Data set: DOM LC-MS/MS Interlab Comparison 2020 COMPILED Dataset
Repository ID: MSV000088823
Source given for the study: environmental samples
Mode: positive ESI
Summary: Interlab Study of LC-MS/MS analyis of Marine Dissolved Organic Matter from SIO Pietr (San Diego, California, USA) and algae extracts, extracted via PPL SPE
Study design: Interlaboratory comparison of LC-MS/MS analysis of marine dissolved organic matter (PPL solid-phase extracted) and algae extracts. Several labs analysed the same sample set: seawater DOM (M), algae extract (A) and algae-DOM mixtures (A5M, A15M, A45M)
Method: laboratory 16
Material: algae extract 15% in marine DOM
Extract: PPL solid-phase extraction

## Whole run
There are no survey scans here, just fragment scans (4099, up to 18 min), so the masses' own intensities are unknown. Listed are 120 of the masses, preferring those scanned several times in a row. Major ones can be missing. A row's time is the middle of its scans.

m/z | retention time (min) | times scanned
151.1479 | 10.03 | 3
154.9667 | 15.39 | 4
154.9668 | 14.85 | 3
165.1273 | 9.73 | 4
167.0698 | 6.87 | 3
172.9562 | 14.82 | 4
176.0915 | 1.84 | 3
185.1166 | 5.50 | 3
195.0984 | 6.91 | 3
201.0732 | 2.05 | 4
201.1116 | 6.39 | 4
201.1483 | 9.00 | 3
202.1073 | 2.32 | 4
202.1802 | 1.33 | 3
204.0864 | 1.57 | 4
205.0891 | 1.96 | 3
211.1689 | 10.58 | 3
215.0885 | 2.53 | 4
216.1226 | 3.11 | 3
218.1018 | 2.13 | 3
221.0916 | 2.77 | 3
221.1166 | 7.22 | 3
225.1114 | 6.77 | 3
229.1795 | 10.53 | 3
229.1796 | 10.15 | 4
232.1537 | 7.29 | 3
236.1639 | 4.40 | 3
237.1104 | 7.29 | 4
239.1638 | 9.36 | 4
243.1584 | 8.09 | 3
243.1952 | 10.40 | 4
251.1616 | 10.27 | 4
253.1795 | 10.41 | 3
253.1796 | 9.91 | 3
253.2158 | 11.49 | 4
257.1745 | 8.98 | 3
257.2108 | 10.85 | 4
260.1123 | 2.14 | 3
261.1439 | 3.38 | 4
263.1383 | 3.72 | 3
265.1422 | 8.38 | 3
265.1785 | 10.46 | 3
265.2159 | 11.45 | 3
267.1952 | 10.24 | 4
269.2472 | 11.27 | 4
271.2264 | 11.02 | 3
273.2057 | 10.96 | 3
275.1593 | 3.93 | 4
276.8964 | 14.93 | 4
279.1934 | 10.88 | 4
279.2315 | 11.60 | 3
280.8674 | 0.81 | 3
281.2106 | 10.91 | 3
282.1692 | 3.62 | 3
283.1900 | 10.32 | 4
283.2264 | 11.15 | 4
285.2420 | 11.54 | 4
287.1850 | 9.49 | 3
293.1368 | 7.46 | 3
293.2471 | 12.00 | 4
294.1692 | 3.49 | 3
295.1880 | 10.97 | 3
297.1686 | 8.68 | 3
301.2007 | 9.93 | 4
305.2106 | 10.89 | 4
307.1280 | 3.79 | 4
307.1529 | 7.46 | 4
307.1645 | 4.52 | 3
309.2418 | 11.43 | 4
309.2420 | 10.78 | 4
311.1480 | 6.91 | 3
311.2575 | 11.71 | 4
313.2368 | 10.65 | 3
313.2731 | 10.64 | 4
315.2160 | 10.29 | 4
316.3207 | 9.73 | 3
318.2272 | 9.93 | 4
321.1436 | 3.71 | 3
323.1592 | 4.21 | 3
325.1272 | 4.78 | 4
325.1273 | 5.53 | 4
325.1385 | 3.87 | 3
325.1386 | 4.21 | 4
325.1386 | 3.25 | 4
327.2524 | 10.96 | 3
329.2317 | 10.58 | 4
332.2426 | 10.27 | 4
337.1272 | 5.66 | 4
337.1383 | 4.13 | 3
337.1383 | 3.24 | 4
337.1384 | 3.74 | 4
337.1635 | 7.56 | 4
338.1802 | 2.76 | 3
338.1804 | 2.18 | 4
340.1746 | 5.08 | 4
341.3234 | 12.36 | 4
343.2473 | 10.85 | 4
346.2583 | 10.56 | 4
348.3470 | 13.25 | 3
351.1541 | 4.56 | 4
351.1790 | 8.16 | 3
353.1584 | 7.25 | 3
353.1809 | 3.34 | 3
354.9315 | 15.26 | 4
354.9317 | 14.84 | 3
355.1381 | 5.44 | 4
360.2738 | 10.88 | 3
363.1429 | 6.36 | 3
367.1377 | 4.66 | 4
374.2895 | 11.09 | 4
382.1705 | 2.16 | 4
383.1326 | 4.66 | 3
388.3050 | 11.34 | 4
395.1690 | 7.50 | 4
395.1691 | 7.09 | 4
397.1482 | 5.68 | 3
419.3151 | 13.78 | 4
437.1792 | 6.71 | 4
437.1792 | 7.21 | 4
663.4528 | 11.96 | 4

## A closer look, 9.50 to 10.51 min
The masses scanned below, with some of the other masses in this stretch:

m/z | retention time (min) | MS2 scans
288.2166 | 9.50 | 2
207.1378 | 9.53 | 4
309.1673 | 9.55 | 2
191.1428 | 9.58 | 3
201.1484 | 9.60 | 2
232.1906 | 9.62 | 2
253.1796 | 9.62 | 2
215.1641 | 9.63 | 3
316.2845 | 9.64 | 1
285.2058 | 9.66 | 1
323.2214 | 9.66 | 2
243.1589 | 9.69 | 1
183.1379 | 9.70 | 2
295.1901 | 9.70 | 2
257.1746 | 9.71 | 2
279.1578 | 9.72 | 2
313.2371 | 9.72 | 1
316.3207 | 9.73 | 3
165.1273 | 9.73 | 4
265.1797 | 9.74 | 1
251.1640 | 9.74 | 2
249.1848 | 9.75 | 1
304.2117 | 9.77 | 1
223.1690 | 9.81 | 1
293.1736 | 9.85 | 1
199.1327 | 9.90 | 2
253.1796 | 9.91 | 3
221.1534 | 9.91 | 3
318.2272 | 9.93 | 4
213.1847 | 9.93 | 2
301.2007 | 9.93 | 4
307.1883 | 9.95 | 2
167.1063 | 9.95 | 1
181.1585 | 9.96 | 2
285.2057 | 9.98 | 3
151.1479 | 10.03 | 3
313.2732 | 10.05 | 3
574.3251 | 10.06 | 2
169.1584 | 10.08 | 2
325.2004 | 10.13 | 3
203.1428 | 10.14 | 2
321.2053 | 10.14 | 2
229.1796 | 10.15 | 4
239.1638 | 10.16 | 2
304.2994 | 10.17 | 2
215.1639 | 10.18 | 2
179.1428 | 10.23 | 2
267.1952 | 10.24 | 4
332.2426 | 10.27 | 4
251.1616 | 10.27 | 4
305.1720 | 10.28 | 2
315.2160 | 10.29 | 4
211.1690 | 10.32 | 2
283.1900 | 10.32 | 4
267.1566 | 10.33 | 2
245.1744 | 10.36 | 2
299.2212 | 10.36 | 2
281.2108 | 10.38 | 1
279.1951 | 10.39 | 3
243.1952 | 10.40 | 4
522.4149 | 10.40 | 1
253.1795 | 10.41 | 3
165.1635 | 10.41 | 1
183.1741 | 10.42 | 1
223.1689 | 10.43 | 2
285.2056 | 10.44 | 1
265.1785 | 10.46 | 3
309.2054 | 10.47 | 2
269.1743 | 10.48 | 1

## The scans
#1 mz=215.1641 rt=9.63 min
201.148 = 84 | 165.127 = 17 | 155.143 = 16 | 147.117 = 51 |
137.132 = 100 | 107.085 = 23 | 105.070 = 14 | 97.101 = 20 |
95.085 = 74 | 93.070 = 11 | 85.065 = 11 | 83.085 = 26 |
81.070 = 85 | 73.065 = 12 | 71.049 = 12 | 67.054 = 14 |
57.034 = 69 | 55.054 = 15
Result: Ion C12H23O3+, likely [M+H]+ of C12H22O3; structure open. Estimated probability 0.98.
Annotated peaks: 55.054 = C4H7+ | 57.034 = C3H5O+ | 67.054 = C5H7+ | 71.049 = C4H7O+ | 73.065 = C4H9O+ | 81.070 = C6H9+ | 83.085 = C6H11+ | 85.065 = C5H9O+ | 93.070 = C7H9+ | 95.085 = C7H11+ | 97.101 = C7H13+ | 105.070 = C8H9+ | 107.085 = C8H11+ | 137.132 = C10H17+ (loss of C2H6O3) | 147.117 = C11H15+ | 155.143 = C10H19O+ (loss of C2H4O2) | 165.127 = C11H17O+ | 201.148 = C11H21O3+ (loss of CH2)

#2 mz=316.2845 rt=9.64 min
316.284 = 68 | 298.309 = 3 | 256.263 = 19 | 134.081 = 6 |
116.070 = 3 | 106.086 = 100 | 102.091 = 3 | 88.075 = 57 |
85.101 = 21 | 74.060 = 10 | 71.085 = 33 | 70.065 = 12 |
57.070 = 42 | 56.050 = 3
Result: Ion C18H38NO3+, likely [M+H]+ of C18H37NO3; structure open. Estimated probability 0.71.
Possible structures for C18H37NO3 [M+H]+ (probability): N,N-bis(2-hydroxyethyl)tetradecanamide, CCCCCCCCCCCCCC(=O)N(CCO)CCO (0.16) | none of these (0.84)
Annotated peaks: 57.070 = C4H9+ | 70.065 = C4H8N+ | 71.085 = C5H11+ | 74.060 = C3H8NO+ | 85.101 = C6H13+ | 88.075 = C4H10NO+ | 106.086 = C4H12NO2+ | 134.081 = C5H12NO3+ | 256.263 = C16H34NO+ (loss of C2H4O2) | 316.284 = C18H38NO3+ (precursor)

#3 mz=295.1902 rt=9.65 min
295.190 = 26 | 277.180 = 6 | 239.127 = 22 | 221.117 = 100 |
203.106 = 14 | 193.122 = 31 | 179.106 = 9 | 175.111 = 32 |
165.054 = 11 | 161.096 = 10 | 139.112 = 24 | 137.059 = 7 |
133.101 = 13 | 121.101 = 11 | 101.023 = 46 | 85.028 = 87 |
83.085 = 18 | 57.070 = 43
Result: Ion C17H27O4+, likely [M+H]+ of C17H26O4; structure open. Estimated probability 0.88.
Annotated peaks: 57.070 = C4H9+ | 83.085 = C6H11+ | 85.028 = C4H5O2+ | 101.023 = C4H5O3+ | 121.101 = C9H13+ | 133.101 = C10H13+ | 137.059 = C8H9O2+ | 139.112 = C9H15O+ | 161.096 = C11H13O+ | 165.054 = C9H9O3+ | 175.111 = C12H15O+ | 179.106 = C11H15O2+ | 193.122 = C12H17O2+ | 221.117 = C13H17O3+ (loss of C4H10O) | 239.127 = C13H19O4+ (loss of C4H8) | 277.180 = C17H25O3+ (loss of H2O) | 295.190 = C17H27O4+ (precursor)

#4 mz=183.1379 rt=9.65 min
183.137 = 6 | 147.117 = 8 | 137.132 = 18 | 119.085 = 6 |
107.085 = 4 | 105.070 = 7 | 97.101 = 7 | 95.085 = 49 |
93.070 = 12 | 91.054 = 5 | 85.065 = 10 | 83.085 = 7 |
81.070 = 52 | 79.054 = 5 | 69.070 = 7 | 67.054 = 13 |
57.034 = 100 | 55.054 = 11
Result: Ion formula C11H19O2+; adduct and structure open. Possibly formed in the source. Estimated probability 1.00.
Annotated peaks: 55.054 = C4H7+ | 57.034 = C3H5O+ | 67.054 = C5H7+ | 69.070 = C5H9+ | 79.054 = C6H7+ | 81.070 = C6H9+ | 83.085 = C6H11+ | 85.065 = C5H9O+ (loss of C6H10O) | 91.054 = C7H7+ | 93.070 = C7H9+ (loss of C4H10O2) | 95.085 = C7H11+ (loss of C4H8O2) | 97.101 = C7H13+ (loss of C4H6O2) | 105.070 = C8H9+ | 107.085 = C8H11+ (loss of C3H8O2) | 119.085 = C9H11+ | 137.132 = C10H17+ (loss of CH2O2) | 147.117 = C11H15+ (loss of 2 H2O) | 183.137 = C11H19O2+ (precursor)

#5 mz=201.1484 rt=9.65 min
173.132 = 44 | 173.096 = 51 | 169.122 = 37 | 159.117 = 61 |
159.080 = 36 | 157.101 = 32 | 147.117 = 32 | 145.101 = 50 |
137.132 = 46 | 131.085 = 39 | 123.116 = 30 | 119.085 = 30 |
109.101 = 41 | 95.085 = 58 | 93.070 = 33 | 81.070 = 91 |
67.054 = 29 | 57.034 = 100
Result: Ion formula C11H21O3+; adduct and structure open. Possibly formed in the source. Estimated probability 0.96.
Annotated peaks: 57.034 = C3H5O+ | 67.054 = C5H7+ | 81.070 = C6H9+ | 93.070 = C7H9+ | 95.085 = C7H11+ | 109.101 = C8H13+ (loss of C3H8O3) | 119.085 = C9H11+ | 123.116 = C9H15+ (loss of C2H6O3) | 131.085 = C10H11+ | 137.132 = C10H17+ (loss of CH2O2 + H2O) | 147.117 = C11H15+ (loss of 3 H2O) | 169.122 = C10H17O2+ (loss of CH4O)

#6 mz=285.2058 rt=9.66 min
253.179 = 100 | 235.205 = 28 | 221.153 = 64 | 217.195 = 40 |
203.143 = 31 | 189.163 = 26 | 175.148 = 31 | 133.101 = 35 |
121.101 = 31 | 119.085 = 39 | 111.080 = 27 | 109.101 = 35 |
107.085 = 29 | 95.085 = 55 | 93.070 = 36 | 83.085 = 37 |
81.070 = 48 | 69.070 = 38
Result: Ion C16H29O4+, likely [M+H]+ of C16H28O4; structure open. Estimated probability 0.83.
Annotated peaks: 69.070 = C5H9+ | 81.070 = C6H9+ | 83.085 = C6H11+ | 93.070 = C7H9+ | 95.085 = C7H11+ | 107.085 = C8H11+ | 109.101 = C8H13+ | 111.080 = C7H11O+ | 119.085 = C9H11+ | 121.101 = C9H13+ | 133.101 = C10H13+ | 175.148 = C13H19+ | 189.163 = C14H21+ | 203.143 = C14H19O+ | 221.153 = C14H21O2+ | 253.179 = C15H25O3+ (loss of CH4O)

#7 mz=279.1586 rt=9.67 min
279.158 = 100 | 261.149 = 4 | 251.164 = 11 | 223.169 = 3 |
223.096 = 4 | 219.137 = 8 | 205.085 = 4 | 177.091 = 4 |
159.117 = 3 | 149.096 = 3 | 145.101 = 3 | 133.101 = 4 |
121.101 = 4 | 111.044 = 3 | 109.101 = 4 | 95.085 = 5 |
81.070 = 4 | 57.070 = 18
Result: Ion formula C16H23O4+; adduct and structure open. Estimated probability 1.00.
Annotated peaks: 57.070 = C4H9+ | 81.070 = C6H9+ | 95.085 = C7H11+ | 109.101 = C8H13+ | 111.044 = C6H7O2+ | 121.101 = C9H13+ | 133.101 = C10H13+ | 145.101 = C11H13+ | 149.096 = C10H13O+ | 159.117 = C12H15+ | 177.091 = C11H13O2+ | 205.085 = C12H13O3+ (loss of C4H10O) | 219.137 = C14H19O2+ (loss of C2H4O2) | 223.096 = C12H15O4+ (loss of C4H8) | 223.169 = C14H23O2+ (loss of C2O2) | 251.164 = C15H23O3+ (loss of CO) | 261.149 = C16H21O3+ (loss of H2O) | 279.158 = C16H23O4+ (precursor)

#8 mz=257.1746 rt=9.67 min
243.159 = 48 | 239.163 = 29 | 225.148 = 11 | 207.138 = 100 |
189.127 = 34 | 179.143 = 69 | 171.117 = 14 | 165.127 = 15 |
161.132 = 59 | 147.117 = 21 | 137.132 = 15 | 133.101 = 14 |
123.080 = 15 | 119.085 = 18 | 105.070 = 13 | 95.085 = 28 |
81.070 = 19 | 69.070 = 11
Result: Ion formula C14H25O4+; adduct and structure open. Estimated probability 1.00.
Annotated peaks: 69.070 = C5H9+ | 81.070 = C6H9+ | 95.085 = C7H11+ | 105.070 = C8H9+ | 119.085 = C9H11+ | 123.080 = C8H11O+ | 133.101 = C10H13+ | 137.132 = C10H17+ | 147.117 = C11H15+ | 161.132 = C12H17+ | 165.127 = C11H17O+ (loss of C3H8O3) | 171.117 = C13H15+ | 179.143 = C12H19O+ (loss of C2H6O3) | 189.127 = C13H17O+ | 207.138 = C13H19O2+ | 225.148 = C13H21O3+ (loss of CH4O) | 239.163 = C14H23O3+ (loss of H2O) | 243.159 = C13H23O4+ (loss of CH2)

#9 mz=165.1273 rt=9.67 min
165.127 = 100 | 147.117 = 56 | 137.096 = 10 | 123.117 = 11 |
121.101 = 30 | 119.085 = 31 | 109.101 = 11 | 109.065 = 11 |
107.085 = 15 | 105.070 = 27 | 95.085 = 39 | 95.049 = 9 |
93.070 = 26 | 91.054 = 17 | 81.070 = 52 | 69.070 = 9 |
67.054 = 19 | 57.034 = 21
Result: Ion formula C11H17O+; adduct and structure open. Estimated probability 1.00. Class: Organooxygen compounds.
Annotated peaks: 57.034 = C3H5O+ | 67.054 = C5H7+ (loss of C6H10O) | 69.070 = C5H9+ (loss of C6H8O) | 81.070 = C6H9+ (loss of C5H8O) | 91.054 = C7H7+ (loss of C4H10O) | 93.070 = C7H9+ (loss of C4H8O) | 95.049 = C6H7O+ (loss of C5H10) | 95.085 = C7H11+ (loss of C4H6O) | 105.070 = C8H9+ (loss of C3H8O) | 107.085 = C8H11+ (loss of C3H6O) | 109.065 = C7H9O+ (loss of C4H8) | 109.101 = C8H13+ (loss of C3H4O) | 119.085 = C9H11+ (loss of C2H6O) | 121.101 = C9H13+ (loss of C2H4O) | 123.117 = C9H15+ (loss of C2H2O) | 137.096 = C9H13O+ (loss of C2H4) | 147.117 = C11H15+ (loss of H2O) | 165.127 = C11H17O+ (precursor)

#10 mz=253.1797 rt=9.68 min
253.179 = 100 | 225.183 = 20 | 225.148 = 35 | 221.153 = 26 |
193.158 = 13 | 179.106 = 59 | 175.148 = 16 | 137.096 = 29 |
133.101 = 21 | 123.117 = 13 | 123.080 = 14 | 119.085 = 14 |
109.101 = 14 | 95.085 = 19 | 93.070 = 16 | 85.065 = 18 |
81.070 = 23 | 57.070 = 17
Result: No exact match. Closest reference: 2-Methyl-6-methylidene-9-propan-2-yl-11-oxatricyclo[6.2.1.01,5]undecan-8-ol, C=C1CC2(O)OC3(CC2C(C)C)C(C)CCC13 ([M+H-H2O]+ 219.1743), shifted by +34.0055 (+H2O2). That gives C15H25O3+. The scaffold is a hypothesis.
Annotated peaks: 57.070 = C4H9+ | 81.070 = C6H9+ | 85.065 = C5H9O+ | 93.070 = C7H9+ | 95.085 = C7H11+ | 109.101 = C8H13+ | 119.085 = C9H11+ | 123.080 = C8H11O+ | 123.117 = C9H15+ | 133.101 = C10H13+ | 137.096 = C9H13O+ | 175.148 = C13H19+ (loss of C2H6O3) | 179.106 = C11H15O2+ (loss of C4H10O) | 225.148 = C13H21O3+ (loss of C2H4) | 225.183 = C14H25O2+ (loss of CO) | 253.179 = C15H25O3+ (precursor)

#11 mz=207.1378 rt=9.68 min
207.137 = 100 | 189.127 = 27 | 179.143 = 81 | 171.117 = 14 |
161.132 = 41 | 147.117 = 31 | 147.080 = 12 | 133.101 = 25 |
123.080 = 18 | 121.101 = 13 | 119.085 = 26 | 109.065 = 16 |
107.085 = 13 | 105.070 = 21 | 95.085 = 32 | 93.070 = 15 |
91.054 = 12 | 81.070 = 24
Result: Ion formula C13H19O2+; adduct and structure open. Estimated probability 1.00.
Annotated peaks: 81.070 = C6H9+ | 91.054 = C7H7+ | 93.070 = C7H9+ | 95.085 = C7H11+ | 105.070 = C8H9+ | 107.085 = C8H11+ | 109.065 = C7H9O+ (loss of C6H10O) | 119.085 = C9H11+ (loss of C4H8O2) | 121.101 = C9H13+ (loss of C4H6O2) | 123.080 = C8H11O+ (loss of C5H8O) | 133.101 = C10H13+ (loss of C3H6O2) | 147.080 = C10H11O+ (loss of C3H8O) | 147.117 = C11H15+ (loss of C2H4O2) | 161.132 = C12H17+ (loss of CH2O2) | 171.117 = C13H15+ (loss of 2 H2O) | 179.143 = C12H19O+ (loss of CO) | 189.127 = C13H17O+ (loss of H2O) | 207.137 = C13H19O2+ (precursor)

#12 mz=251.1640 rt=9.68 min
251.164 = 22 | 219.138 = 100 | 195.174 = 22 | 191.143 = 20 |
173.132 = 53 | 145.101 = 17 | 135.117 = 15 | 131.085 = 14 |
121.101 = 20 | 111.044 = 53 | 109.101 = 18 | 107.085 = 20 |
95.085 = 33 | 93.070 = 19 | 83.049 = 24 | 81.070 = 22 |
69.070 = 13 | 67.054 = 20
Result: Ion formula C15H23O3+; adduct and structure open. Estimated probability 1.00.
Annotated peaks: 67.054 = C5H7+ | 69.070 = C5H9+ | 81.070 = C6H9+ | 83.049 = C5H7O+ | 93.070 = C7H9+ | 95.085 = C7H11+ | 107.085 = C8H11+ | 109.101 = C8H13+ | 111.044 = C6H7O2+ | 121.101 = C9H13+ | 131.085 = C10H11+ | 135.117 = C10H15+ | 145.101 = C11H13+ | 173.132 = C13H17+ (loss of C2H6O3) | 191.143 = C13H19O+ (loss of C2H4O2) | 195.174 = C13H23O+ (loss of C2O2) | 219.138 = C14H19O2+ (loss of CH4O) | 251.164 = C15H23O3+ (precursor)

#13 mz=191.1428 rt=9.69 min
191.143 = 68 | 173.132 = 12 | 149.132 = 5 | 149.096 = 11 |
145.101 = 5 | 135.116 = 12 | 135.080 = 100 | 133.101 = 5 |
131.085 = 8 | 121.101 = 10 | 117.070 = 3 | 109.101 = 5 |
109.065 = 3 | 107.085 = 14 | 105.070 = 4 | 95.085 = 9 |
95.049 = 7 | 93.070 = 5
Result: Ion formula C13H19O+; adduct and structure open. Estimated probability 1.00.
Annotated peaks: 93.070 = C7H9+ (loss of C6H10O) | 95.049 = C6H7O+ (loss of C7H12) | 95.085 = C7H11+ (loss of C6H8O) | 105.070 = C8H9+ (loss of C5H10O) | 107.085 = C8H11+ (loss of C5H8O) | 109.101 = C8H13+ (loss of C5H6O) | 121.101 = C9H13+ (loss of C4H6O) | 131.085 = C10H11+ (loss of C3H8O) | 133.101 = C10H13+ (loss of C3H6O) | 135.080 = C9H11O+ (loss of C4H8) | 135.116 = C10H15+ (loss of C3H4O) | 145.101 = C11H13+ (loss of C2H6O) | 149.096 = C10H13O+ (loss of C3H6) | 149.132 = C11H17+ (loss of C2H2O) | 173.132 = C13H17+ (loss of H2O) | 191.143 = C13H19O+ (precursor)

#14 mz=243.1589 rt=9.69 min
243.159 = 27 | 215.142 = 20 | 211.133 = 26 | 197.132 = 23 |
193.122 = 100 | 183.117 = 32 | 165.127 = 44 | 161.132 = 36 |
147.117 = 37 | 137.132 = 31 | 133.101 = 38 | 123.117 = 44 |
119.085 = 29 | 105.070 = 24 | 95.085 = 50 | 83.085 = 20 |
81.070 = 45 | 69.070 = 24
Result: Ion formula C13H23O4+; adduct and structure open. Estimated probability 0.94.
Annotated peaks: 69.070 = C5H9+ | 81.070 = C6H9+ | 83.085 = C6H11+ | 95.085 = C7H11+ | 105.070 = C8H9+ | 119.085 = C9H11+ | 123.117 = C9H15+ | 133.101 = C10H13+ | 137.132 = C10H17+ | 147.117 = C11H15+ | 161.132 = C12H17+ | 165.127 = C11H17O+ (loss of C2H6O3) | 193.122 = C12H17O2+ | 211.133 = C12H19O3+ (loss of CH4O) | 243.159 = C13H23O4+ (precursor)

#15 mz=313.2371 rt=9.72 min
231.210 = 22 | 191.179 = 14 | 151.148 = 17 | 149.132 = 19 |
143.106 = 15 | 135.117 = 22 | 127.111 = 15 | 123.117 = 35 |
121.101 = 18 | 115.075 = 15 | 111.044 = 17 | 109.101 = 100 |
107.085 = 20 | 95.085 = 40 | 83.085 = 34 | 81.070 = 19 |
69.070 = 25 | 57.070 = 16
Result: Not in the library, but it fragments like FA 16:1 offset by +58.0055 = +C2H2O2. Formula C18H32O4, [M+H]+. The link is tentative.
Annotated peaks: 57.070 = C4H9+ | 69.070 = C5H9+ | 81.070 = C6H9+ | 83.085 = C6H11+ | 95.085 = C7H11+ | 107.085 = C8H11+ | 109.101 = C8H13+ | 115.075 = C6H11O2+ | 121.101 = C9H13+ | 123.117 = C9H15+ | 127.111 = C8H15O+ | 135.117 = C10H15+ | 143.106 = C8H15O2+ | 149.132 = C11H17+ | 151.148 = C11H19+

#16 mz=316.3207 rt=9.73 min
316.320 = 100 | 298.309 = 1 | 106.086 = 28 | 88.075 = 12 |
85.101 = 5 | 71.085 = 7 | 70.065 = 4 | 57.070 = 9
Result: Ion formula C19H42NO2+; adduct and structure open. Estimated probability 1.00.
Annotated peaks: 57.070 = C4H9+ | 71.085 = C5H11+ | 85.101 = C6H13+ | 316.320 = C19H42NO2+ (precursor)

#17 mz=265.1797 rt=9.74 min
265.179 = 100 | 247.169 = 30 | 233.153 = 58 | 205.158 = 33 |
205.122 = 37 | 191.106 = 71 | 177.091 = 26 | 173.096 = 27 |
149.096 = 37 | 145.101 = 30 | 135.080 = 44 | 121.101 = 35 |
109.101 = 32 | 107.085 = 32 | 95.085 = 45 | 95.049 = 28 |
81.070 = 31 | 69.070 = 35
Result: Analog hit: Walleminone | C=C1CC(O)C(O)C(C)C(=O)CC2C1CC2(C)C | [M+H-H2O]+ | delta +30.0106 | +CH2O. That gives C16H25O3+. The link is tentative.
Annotated peaks: 69.070 = C5H9+ | 81.070 = C6H9+ | 95.085 = C7H11+ | 107.085 = C8H11+ | 109.101 = C8H13+ | 121.101 = C9H13+ | 135.080 = C9H11O+ | 145.101 = C11H13+ | 149.096 = C10H13O+ | 177.091 = C11H13O2+ (loss of C5H12O) | 191.106 = C12H15O2+ (loss of C4H10O) | 205.122 = C13H17O2+ (loss of C3H8O) | 205.158 = C14H21O+ (loss of C2H4O2) | 247.169 = C16H23O2+ (loss of H2O) | 265.179 = C16H25O3+ (precursor)

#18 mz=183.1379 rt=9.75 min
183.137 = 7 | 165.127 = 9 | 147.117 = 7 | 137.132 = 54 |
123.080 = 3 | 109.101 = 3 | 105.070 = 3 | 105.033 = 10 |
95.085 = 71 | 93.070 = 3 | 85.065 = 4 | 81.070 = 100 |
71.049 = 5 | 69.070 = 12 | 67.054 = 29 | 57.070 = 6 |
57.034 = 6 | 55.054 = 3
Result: Ion C11H19O2+, likely [M+H]+ of C11H18O2; structure open. Estimated probability 0.84.
Annotated peaks: 57.034 = C3H5O+ | 57.070 = C4H9+ | 67.054 = C5H7+ | 69.070 = C5H9+ | 71.049 = C4H7O+ | 81.070 = C6H9+ | 95.085 = C7H11+ (loss of C4H8O2) | 137.132 = C10H17+ (loss of CH2O2) | 147.117 = C11H15+ (loss of 2 H2O) | 165.127 = C11H17O+ (loss of H2O) | 183.137 = C11H19O2+ (precursor)

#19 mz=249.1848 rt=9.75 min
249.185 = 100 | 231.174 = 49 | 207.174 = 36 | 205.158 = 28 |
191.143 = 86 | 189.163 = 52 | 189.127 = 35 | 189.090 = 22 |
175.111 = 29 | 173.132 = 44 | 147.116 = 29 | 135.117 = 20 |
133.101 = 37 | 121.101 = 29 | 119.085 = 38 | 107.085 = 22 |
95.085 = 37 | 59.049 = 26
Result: Ion formula C16H25O2+; adduct and structure open. Estimated probability 1.00.
Annotated peaks: 59.049 = C3H7O+ | 95.085 = C7H11+ | 107.085 = C8H11+ | 119.085 = C9H11+ | 121.101 = C9H13+ | 133.101 = C10H13+ | 135.117 = C10H15+ | 147.116 = C11H15+ | 173.132 = C13H17+ (loss of C3H8O2) | 175.111 = C12H15O+ (loss of C4H10O) | 189.127 = C13H17O+ (loss of C3H8O) | 189.163 = C14H21+ (loss of C2H4O2) | 191.143 = C13H19O+ (loss of C3H6O) | 205.158 = C14H21O+ (loss of C2H4O) | 207.174 = C14H23O+ (loss of C2H2O) | 231.174 = C16H23O+ (loss of H2O) | 249.185 = C16H25O2+ (precursor)

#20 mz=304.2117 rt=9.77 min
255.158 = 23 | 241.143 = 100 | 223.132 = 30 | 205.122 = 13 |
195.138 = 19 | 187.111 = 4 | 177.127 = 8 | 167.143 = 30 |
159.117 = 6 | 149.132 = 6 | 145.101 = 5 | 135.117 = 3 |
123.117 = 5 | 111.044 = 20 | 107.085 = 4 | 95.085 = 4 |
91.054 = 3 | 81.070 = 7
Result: Ion C15H30NO5+, likely [M+NH4]+ of C15H26O5; structure open. Estimated probability 0.93.
Annotated peaks: 81.070 = C6H9+ | 95.085 = C7H11+ | 107.085 = C8H11+ | 111.044 = C6H7O2+ | 123.117 = C9H15+ | 145.101 = C11H13+ | 149.132 = C11H17+ | 159.117 = C12H15+ | 167.143 = C11H19O+ | 177.127 = C12H17O+ | 187.111 = C13H15O+ | 195.138 = C12H19O2+ | 205.122 = C13H17O2+ | 223.132 = C13H19O3+ | 241.143 = C13H21O4+ | 255.158 = C14H23O4+

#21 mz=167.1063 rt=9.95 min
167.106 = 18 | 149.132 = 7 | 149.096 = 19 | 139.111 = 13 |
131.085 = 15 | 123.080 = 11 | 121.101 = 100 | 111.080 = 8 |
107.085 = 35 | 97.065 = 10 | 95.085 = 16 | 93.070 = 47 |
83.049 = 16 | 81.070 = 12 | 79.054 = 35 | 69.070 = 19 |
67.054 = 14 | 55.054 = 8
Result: Level 3: related to FA 9:2, with +C (+12.0000 Da). So [M+H]+ of C10H14O2. Treat the relationship as a lead only.
Annotated peaks: 55.054 = C4H7+ | 67.054 = C5H7+ | 69.070 = C5H9+ (loss of C5H6O2) | 79.054 = C6H7+ (loss of C4H8O2) | 81.070 = C6H9+ (loss of C4H6O2) | 83.049 = C5H7O+ (loss of C5H8O) | 93.070 = C7H9+ (loss of C3H6O2) | 95.085 = C7H11+ (loss of C3H4O2) | 97.065 = C6H9O+ (loss of C4H6O) | 107.085 = C8H11+ (loss of C2H4O2) | 111.080 = C7H11O+ (loss of C3H4O) | 121.101 = C9H13+ (loss of CH2O2) | 123.080 = C8H11O+ (loss of C2H4O) | 131.085 = C10H11+ (loss of 2 H2O) | 149.096 = C10H13O+ (loss of H2O) | 167.106 = C10H15O2+ (precursor)

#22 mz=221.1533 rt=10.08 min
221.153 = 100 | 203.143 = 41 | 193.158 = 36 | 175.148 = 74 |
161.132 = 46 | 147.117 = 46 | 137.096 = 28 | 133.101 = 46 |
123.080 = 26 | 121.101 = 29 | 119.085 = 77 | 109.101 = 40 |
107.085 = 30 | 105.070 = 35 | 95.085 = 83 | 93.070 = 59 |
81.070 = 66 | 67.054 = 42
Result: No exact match. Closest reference: 5-hydroxyculmorin, CC1(C)C(O)CCC2(C)C3C(O)CC2(C)C(O)C31 ([M+H-2H2O]+ 219.1743), shifted by +1.9793 (+O -CH2). That gives C14H21O2+. The scaffold is a hypothesis.
Annotated peaks: 67.054 = C5H7+ | 81.070 = C6H9+ | 93.070 = C7H9+ | 95.085 = C7H11+ | 105.070 = C8H9+ | 107.085 = C8H11+ | 109.101 = C8H13+ | 119.085 = C9H11+ | 121.101 = C9H13+ | 123.080 = C8H11O+ (loss of C6H10O) | 133.101 = C10H13+ (loss of C4H8O2) | 137.096 = C9H13O+ (loss of C5H8O) | 147.117 = C11H15+ (loss of C3H6O2) | 161.132 = C12H17+ (loss of C2H4O2) | 175.148 = C13H19+ (loss of CH2O2) | 193.158 = C13H21O+ (loss of CO) | 203.143 = C14H19O+ (loss of H2O) | 221.153 = C14H21O2+ (precursor)

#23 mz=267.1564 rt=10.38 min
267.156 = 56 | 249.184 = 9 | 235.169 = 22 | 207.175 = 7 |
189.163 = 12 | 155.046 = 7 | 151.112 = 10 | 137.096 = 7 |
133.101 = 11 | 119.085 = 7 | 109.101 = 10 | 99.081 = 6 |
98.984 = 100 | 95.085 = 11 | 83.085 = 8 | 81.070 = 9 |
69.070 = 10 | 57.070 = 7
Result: Ion formula C13H24NaO4+; adduct and structure open. Another ion of the same compound would help confirm this. Estimated probability 0.96.
Annotated peaks: 57.070 = C4H9+ | 69.070 = C5H9+ | 81.070 = C6H9+ | 83.085 = C6H11+ | 95.085 = C7H11+ | 99.081 = C6H11O+ | 109.101 = C8H13+ | 119.085 = C9H11+ | 133.101 = C10H13+ | 137.096 = C9H13O+ | 151.112 = C10H15O+ | 267.156 = C13H24NaO4+ (precursor)

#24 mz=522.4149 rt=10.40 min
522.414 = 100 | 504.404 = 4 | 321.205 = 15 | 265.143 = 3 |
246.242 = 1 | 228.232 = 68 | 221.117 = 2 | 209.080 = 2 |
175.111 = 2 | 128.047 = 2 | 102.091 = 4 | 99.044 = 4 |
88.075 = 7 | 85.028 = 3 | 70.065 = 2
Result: Tentative composition C31H56NO5+. Estimated probability 0.64.
Annotated peaks: 85.028 = C4H5O2+ | 88.075 = C4H10NO+ | 99.044 = C5H7O2+ | 102.091 = C5H12NO+ | 228.232 = C14H30NO+ | 265.143 = C15H21O4+ | 321.205 = C19H29O4+ | 504.404 = C31H54NO4+ (loss of H2O) | 522.414 = C31H56NO5+ (precursor)

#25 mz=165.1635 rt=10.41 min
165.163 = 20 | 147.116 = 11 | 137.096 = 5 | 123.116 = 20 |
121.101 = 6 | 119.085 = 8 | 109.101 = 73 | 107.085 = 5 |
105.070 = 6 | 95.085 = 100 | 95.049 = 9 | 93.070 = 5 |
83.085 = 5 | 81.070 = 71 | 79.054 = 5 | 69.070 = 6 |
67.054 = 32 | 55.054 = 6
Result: Ion formula C12H21+; adduct and structure open. Estimated probability 1.00.
Annotated peaks: 55.054 = C4H7+ | 67.054 = C5H7+ (loss of C7H14) | 69.070 = C5H9+ (loss of C7H12) | 79.054 = C6H7+ (loss of C6H14) | 81.070 = C6H9+ (loss of C6H12) | 83.085 = C6H11+ (loss of C6H10) | 93.070 = C7H9+ (loss of C5H12) | 95.085 = C7H11+ (loss of C5H10) | 107.085 = C8H11+ (loss of C4H10) | 109.101 = C8H13+ (loss of C4H8) | 121.101 = C9H13+ (loss of C3H8) | 123.116 = C9H15+ (loss of C3H6) | 165.163 = C12H21+ (precursor)

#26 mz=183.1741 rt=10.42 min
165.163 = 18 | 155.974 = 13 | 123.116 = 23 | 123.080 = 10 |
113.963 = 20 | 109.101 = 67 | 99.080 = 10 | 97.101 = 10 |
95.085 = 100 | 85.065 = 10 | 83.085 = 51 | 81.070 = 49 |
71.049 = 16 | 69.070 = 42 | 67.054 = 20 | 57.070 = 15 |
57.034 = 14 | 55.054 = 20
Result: Ion C12H23O+, likely [M+H]+ of C12H22O; structure open. Estimated probability 0.72.
Annotated peaks: 55.054 = C4H7+ | 57.034 = C3H5O+ | 57.070 = C4H9+ | 67.054 = C5H7+ | 69.070 = C5H9+ | 71.049 = C4H7O+ | 81.070 = C6H9+ | 83.085 = C6H11+ | 85.065 = C5H9O+ (loss of C7H14) | 95.085 = C7H11+ (loss of C5H12O) | 97.101 = C7H13+ (loss of C5H10O) | 99.080 = C6H11O+ (loss of C6H12) | 109.101 = C8H13+ (loss of C4H10O) | 123.116 = C9H15+ (loss of C3H8O) | 165.163 = C12H21+ (loss of H2O)

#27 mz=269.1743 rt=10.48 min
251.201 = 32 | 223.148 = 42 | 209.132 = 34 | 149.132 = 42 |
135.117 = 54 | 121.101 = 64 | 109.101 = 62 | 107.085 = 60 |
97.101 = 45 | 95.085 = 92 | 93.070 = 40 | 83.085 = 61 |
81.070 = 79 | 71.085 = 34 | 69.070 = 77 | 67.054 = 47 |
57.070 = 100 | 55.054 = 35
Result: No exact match. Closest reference: Dodecanedioic acid, O=C(O)CCCCCCCCCCC(=O)O ([M+H-H2O]+ 213.1485), shifted by +56.0262 (+C3H4O). That gives C15H25O4+. The formula is firmer than the structure.
Annotated peaks: 55.054 = C4H7+ | 57.070 = C4H9+ | 67.054 = C5H7+ | 69.070 = C5H9+ | 71.085 = C5H11+ | 81.070 = C6H9+ | 83.085 = C6H11+ | 93.070 = C7H9+ | 95.085 = C7H11+ | 97.101 = C7H13+ | 107.085 = C8H11+ | 109.101 = C8H13+ | 121.101 = C9H13+ | 135.117 = C10H15+ | 149.132 = C11H17+

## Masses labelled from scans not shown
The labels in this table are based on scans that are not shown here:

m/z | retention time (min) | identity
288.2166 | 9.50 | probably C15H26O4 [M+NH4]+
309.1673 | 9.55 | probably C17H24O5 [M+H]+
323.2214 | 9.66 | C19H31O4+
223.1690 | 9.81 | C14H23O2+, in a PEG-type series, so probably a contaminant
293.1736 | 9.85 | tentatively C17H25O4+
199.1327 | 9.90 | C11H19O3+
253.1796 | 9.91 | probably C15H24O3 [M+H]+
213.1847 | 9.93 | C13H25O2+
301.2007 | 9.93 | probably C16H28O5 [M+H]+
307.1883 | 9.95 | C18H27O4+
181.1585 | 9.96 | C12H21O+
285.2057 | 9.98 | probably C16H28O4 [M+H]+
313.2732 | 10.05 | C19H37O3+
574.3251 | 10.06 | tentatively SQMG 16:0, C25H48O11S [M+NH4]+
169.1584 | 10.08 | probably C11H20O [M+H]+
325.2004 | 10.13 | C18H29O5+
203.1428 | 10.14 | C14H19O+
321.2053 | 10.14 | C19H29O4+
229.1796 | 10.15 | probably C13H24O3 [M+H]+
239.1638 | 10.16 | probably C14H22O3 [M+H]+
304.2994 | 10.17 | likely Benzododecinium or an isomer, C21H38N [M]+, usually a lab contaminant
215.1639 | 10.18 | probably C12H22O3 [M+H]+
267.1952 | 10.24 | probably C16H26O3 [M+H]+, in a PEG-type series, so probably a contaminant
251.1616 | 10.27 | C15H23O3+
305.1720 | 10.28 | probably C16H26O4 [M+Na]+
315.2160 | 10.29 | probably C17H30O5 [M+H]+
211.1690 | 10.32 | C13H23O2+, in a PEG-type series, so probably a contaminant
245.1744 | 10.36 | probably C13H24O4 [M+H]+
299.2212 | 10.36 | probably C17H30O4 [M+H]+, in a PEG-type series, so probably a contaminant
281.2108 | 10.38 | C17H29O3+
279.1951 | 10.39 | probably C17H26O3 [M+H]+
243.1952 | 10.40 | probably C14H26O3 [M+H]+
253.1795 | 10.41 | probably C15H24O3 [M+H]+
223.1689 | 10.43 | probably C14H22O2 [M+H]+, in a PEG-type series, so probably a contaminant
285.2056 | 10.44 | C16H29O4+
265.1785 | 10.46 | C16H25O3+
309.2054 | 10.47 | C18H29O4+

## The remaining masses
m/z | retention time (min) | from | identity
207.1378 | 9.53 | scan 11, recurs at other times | C13H19O2+ (perhaps background, or a peak's tail)
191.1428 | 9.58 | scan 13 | C13H19O+
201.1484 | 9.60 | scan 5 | C11H21O3+
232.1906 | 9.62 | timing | probably [M+NH4]+ of the molecule that gives 215.1641 (C12H22O3)
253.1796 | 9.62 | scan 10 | C15H25O3+
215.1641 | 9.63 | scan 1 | probably C12H22O3 [M+H]+
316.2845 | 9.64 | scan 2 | probably C18H37NO3 [M+H]+
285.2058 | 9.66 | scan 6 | probably C16H28O4 [M+H]+
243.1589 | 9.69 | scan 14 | C13H23O4+
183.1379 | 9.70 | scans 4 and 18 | probably C11H18O2 [M+H]+
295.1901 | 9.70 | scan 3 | probably C17H26O4 [M+H]+
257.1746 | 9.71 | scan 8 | C14H25O4+
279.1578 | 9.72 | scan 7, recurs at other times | C16H23O4+ (perhaps background, or a peak's tail)
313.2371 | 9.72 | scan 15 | probably C18H32O4 [M+H]+
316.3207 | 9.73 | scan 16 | C19H42NO2+
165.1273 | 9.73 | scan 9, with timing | probably [M+H-H2O]+ of the molecule that gives 183.1379 (C11H18O2)
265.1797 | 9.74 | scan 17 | C16H25O3+
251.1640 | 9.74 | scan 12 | C15H23O3+
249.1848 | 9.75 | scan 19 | C16H25O2+
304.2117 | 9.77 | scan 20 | probably C15H26O5 [M+NH4]+
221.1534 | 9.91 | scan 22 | C14H21O2+
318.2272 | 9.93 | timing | probably [M+NH4]+ of the molecule that gives 301.2007 (C16H28O5)
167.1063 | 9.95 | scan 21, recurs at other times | probably C10H14O2 [M+H]+ (perhaps background, or a peak's tail)
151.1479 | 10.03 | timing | probably [M+H-H2O]+ of the molecule that gives 169.1584 (C11H20O)
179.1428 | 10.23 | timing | probably [M+H-2H2O]+ of the molecule that gives 215.1639 (C12H22O3)
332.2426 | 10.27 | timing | probably [M+NH4]+ of the molecule that gives 315.2160 (C17H30O5)
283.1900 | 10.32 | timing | probably [M+H]+ of the molecule that gives 305.1720 (C16H26O4)
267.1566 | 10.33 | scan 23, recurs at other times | probably C13H24NaO4+ (perhaps background, or a peak's tail)
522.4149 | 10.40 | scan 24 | tentatively C31H56NO5+
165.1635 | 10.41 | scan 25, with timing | probably [M+H-H2O]+ of the molecule that gives 183.1741 (C12H22O)
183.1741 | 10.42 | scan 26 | probably C12H22O [M+H]+
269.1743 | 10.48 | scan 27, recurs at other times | C15H25O4+ (perhaps background, or a peak's tail)

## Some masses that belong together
- At 9.63 min, 2 masses probably come from one molecule, C12H22O3: 215.1641 [M+H]+ and 232.1906 [M+NH4]+.
- At 9.70 min, 2 masses probably come from one molecule, C11H18O2: 183.1379 [M+H]+ and 165.1273 [M+H-H2O]+.
- At 9.93 min, 2 masses probably come from one molecule, C16H28O5: 301.2007 [M+H]+ and 318.2272 [M+NH4]+.
- At 10.08 min, 2 masses probably come from one molecule, C11H20O: 169.1584 [M+H]+ and 151.1479 [M+H-H2O]+.
- At 10.18 min, 2 masses probably come from one molecule, C12H22O3: 215.1639 [M+H]+ and 179.1428 [M+H-2H2O]+.
- At 10.28 min, 2 masses probably come from one molecule, C16H26O4: 305.1720 [M+Na]+ and 283.1900 [M+H]+.
- At 10.29 min, 2 masses probably come from one molecule, C17H30O5: 315.2160 [M+H]+ and 332.2426 [M+NH4]+.
- At 10.42 min, 2 masses probably come from one molecule, C12H22O: 183.1741 [M+H]+ and 165.1635 [M+H-H2O]+.